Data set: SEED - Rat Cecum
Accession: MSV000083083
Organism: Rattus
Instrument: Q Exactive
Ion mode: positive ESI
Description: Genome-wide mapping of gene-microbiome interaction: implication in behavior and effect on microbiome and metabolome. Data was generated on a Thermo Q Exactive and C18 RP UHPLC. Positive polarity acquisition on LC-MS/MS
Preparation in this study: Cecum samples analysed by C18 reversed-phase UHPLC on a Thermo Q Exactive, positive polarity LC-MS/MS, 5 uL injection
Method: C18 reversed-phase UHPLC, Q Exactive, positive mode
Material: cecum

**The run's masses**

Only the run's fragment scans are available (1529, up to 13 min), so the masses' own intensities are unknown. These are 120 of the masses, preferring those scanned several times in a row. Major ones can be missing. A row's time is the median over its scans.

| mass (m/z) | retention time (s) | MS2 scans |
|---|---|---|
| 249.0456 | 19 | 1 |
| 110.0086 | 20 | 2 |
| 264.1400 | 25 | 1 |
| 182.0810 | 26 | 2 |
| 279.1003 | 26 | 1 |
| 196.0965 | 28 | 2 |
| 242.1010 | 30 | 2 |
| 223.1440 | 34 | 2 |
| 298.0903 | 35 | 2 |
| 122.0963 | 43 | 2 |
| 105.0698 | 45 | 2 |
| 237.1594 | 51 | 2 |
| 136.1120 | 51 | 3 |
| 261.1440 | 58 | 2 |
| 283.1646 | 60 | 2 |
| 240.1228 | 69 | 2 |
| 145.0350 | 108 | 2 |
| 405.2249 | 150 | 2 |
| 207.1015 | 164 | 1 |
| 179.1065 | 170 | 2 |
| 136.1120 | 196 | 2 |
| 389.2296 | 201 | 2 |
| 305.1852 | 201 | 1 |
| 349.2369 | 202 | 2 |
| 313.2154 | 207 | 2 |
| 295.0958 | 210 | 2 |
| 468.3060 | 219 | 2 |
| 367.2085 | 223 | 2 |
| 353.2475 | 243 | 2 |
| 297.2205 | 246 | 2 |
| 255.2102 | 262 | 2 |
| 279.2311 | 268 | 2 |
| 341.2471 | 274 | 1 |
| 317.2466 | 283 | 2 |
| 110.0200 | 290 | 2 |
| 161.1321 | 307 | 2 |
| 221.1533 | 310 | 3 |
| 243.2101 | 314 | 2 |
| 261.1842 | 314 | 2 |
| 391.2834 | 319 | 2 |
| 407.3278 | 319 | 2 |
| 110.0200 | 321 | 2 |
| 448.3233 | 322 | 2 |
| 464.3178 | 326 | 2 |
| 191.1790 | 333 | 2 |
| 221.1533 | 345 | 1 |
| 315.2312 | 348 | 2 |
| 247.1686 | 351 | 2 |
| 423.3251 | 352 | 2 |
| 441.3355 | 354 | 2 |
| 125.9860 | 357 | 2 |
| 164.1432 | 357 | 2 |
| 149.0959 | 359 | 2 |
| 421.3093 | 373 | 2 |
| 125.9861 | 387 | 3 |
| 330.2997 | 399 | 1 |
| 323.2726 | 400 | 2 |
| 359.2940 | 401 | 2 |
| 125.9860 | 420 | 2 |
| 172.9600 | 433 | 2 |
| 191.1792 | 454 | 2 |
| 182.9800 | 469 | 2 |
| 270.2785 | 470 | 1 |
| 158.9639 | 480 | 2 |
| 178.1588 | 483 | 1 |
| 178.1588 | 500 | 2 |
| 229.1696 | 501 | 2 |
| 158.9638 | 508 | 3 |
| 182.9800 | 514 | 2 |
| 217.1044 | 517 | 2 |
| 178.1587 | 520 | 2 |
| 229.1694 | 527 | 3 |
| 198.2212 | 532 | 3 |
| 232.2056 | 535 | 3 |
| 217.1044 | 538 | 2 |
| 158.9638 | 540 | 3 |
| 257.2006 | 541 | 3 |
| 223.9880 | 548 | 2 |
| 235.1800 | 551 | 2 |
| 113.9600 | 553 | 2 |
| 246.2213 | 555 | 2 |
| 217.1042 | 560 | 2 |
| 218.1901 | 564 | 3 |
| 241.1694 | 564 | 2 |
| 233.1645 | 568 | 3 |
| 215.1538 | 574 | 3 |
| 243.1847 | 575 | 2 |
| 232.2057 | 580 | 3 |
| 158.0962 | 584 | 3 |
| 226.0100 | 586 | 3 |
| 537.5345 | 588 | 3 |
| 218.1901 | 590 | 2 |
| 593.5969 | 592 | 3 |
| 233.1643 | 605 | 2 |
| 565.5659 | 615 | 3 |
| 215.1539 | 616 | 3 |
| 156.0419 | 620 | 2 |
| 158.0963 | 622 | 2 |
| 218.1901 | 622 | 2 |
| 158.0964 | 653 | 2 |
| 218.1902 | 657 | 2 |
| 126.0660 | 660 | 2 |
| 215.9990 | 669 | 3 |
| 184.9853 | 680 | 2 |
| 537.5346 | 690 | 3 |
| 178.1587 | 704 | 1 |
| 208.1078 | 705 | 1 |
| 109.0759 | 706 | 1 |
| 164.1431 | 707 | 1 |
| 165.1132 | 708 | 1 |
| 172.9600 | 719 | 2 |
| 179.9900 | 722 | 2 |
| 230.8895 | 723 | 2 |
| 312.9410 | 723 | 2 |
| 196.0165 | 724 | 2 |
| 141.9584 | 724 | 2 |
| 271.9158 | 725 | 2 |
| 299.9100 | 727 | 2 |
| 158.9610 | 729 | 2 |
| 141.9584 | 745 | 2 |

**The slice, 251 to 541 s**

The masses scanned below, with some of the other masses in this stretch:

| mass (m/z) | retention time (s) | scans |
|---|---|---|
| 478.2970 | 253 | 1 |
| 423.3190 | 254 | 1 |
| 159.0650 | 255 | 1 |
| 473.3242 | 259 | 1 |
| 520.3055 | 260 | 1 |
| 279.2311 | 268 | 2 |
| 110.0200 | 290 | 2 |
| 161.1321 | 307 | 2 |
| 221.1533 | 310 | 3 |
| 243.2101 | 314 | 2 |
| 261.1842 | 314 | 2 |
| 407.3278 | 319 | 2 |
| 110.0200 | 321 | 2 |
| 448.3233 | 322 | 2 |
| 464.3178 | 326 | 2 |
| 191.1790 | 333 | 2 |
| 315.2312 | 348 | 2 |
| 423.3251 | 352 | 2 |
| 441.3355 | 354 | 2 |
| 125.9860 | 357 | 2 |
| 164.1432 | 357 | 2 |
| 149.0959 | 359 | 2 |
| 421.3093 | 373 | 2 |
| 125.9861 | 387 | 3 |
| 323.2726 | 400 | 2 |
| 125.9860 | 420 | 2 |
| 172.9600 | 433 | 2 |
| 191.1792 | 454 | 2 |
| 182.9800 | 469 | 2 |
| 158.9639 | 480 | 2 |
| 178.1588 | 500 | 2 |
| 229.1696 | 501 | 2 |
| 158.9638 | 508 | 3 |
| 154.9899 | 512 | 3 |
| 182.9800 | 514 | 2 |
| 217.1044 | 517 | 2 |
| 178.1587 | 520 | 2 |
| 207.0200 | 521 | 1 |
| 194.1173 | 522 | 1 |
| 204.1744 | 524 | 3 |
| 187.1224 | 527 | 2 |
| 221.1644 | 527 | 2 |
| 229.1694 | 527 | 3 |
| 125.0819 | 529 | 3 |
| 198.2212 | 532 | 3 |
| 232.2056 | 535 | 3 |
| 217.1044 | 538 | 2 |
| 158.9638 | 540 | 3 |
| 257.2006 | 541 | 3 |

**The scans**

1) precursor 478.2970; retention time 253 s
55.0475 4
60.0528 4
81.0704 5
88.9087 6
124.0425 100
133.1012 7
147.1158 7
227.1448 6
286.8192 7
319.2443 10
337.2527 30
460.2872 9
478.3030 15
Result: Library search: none. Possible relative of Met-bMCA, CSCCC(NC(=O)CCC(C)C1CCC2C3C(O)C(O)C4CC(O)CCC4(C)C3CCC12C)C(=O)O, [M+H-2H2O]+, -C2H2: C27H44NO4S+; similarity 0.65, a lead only. No confident formula. Fragments with one fitting formula: 133.1012 C10H13+, 81.0704 C6H9+.

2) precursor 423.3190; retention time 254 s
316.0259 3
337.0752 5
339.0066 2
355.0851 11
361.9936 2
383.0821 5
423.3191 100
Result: The ion is C22H44N2NaO4+. Another ion of the same compound would help confirm this.

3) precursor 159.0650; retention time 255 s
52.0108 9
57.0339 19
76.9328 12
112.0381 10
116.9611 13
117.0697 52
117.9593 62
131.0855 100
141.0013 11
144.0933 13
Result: Best ion formula, uncertain: C7H11O4+. A better scan would help confirm this.

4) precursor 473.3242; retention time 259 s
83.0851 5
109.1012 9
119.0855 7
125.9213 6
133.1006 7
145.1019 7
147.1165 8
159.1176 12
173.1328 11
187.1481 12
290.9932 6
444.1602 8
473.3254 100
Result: Best ion formula, uncertain: C29H45O5+. A better scan would help confirm this. (p = 0.76).
Peak formulas, by exact mass:
  83.0851: C6H11+
  109.1012: C8H13+
  119.0855: C9H11+
  133.1006: C10H13+
  145.1019: C11H13+
  147.1165: C11H15+
  173.1328: C13H17+
  187.1481: C14H19+
  473.3254: C29H45O5+ (precursor)

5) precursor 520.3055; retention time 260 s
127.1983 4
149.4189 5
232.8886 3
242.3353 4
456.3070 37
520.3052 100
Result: Best ion formula, uncertain: C27H47NNaO5S+. A better scan would help confirm this. (p = 0.80).
Peak formulas, by exact mass:
  456.3070: C26H43NNaO4+ (CH4OS lost)
  520.3052: C27H47NNaO5S+ (precursor)

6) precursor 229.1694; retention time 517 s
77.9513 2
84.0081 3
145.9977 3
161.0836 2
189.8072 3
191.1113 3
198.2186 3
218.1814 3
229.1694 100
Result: Best ion formula, uncertain: C15H21N2+. A better scan would help confirm this.

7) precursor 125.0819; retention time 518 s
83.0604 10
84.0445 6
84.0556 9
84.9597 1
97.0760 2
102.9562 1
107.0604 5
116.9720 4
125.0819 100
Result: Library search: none. No confident formula. Fragments with one fitting formula: 97.0760 C5H9N2+, 84.0556 C3H6N3+, 84.0445 C4H6NO+, 83.0604 C4H7N2+. Possible markers: 84.0445 (glutamate or glutamine fragment).

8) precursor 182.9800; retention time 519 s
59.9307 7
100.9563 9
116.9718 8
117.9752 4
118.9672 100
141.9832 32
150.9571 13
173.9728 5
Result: Likely inorganic or metal-containing ion. (p = 0.80)

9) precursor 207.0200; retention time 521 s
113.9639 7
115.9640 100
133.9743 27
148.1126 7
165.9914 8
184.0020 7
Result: Likely inorganic or metal-containing ion. A better scan would help confirm this. (p = 0.78)

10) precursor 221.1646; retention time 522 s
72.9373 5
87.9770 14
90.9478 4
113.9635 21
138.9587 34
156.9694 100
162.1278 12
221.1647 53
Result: Likely inorganic or metal-containing ion. (p = 0.80)

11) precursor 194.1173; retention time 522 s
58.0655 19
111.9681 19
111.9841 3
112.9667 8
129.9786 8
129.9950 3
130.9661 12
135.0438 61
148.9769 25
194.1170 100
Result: C11H16NO2+; most likely C11H16NO2 as [M]+. No structure assigned. (p = 0.74).
Peak formulas, by exact mass:
  58.0655: C3H8N+ (C8H8O2 lost)
  135.0438: C8H7O2+ (C3H9N lost)
  194.1170: C11H16NO2+ (precursor)
Structure candidates for C11H16NO2 [M]+, most likely first:
  0.53 (4-carboxyphenyl)methyl-trimethylazanium, C[N+](C)(C)Cc1ccc(C(=O)O)cc1
  0.47 none of these

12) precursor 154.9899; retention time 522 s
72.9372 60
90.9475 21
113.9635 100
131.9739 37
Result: Likely inorganic or metal-containing ion. (p = 0.80)

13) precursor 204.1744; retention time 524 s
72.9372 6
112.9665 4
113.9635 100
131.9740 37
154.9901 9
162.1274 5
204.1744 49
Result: Best ion formula, uncertain: C14H22N+. This spectrum alone may not be enough to confirm it. Much of the strong signal is not assigned to this ion.

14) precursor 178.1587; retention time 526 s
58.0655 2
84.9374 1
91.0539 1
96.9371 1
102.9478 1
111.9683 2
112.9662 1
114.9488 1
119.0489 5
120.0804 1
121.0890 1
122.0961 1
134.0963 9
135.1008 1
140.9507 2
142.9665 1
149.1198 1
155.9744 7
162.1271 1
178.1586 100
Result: Best ion formula, uncertain: C12H20N+.

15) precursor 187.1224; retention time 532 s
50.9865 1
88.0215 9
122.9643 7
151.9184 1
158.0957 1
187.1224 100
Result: Best ion formula, uncertain: C12H15N2+. Another ion of the same compound would help confirm this.

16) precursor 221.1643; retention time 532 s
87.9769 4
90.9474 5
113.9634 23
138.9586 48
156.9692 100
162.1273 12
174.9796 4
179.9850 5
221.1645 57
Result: Likely inorganic or metal-containing ion. (p = 0.80)

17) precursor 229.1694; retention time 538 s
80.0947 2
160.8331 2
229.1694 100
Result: Best ion formula, uncertain: C15H21N2+. A better scan would help confirm this.

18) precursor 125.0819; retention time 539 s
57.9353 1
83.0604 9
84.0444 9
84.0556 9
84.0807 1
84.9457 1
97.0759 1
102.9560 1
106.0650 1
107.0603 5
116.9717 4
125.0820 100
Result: Best ion formula, uncertain: C5H9N4+.

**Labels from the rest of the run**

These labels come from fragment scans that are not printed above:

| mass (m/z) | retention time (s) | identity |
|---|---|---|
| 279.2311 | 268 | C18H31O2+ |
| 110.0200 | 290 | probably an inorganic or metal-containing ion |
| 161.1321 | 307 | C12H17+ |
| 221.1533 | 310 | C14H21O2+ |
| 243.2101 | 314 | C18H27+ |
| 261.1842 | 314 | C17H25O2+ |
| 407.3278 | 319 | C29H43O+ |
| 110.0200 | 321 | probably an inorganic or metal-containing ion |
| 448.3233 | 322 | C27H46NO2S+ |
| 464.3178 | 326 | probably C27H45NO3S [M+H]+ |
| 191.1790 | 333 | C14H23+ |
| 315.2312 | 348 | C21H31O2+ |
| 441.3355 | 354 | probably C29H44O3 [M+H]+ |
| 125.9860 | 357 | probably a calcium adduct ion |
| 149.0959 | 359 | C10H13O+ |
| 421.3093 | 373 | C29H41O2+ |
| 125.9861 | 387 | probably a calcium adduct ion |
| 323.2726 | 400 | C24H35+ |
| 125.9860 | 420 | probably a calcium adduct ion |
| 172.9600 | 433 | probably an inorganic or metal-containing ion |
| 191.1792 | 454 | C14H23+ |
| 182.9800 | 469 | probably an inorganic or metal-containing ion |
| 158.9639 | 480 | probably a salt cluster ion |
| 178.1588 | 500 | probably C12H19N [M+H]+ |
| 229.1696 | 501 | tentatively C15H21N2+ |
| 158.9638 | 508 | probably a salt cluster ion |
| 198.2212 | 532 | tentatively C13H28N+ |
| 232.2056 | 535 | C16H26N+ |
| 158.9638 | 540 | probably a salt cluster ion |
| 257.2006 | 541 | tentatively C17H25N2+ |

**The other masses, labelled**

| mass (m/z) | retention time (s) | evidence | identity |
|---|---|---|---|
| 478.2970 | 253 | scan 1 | unassigned |
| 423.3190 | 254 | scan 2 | probably C22H44N2NaO4+ |
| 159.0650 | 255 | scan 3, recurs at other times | tentatively C7H11O4+ (perhaps background, or a peak's tail) |
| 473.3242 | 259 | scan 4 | tentatively C29H45O5+ |
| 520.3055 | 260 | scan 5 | tentatively C27H47NNaO5S+ |
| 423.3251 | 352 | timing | probably [M+H-H2O]+ of the molecule that gives 441.3355 (C29H44O3) |
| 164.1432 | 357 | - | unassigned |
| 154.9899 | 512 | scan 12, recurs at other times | probably an inorganic or metal-containing ion (perhaps background, or a peak's tail) |
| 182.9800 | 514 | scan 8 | probably an inorganic or metal-containing ion |
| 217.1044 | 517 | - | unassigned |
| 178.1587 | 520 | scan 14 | tentatively C12H20N+ |
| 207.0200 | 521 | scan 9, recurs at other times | probably an inorganic or metal-containing ion (perhaps background, or a peak's tail) |
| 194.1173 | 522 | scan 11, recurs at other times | probably C11H16NO2 [M]+ (perhaps background, or a peak's tail) |
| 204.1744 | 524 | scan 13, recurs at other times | tentatively C14H22N+ (the spectrum may be mixed) (perhaps background, or a peak's tail) |
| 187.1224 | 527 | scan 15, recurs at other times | tentatively C12H15N2+ (perhaps background, or a peak's tail) |
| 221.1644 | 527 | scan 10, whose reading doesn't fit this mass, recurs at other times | unassigned (perhaps background, or a peak's tail) |
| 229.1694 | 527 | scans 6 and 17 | tentatively C15H21N2+ |
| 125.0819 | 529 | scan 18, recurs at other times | tentatively C5H9N4+ (perhaps background, or a peak's tail) |
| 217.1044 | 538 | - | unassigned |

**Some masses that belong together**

- At 354 s, 2 masses probably come from one molecule, C29H44O3: 441.3355 [M+H]+ and 423.3251 [M+H-H2O]+.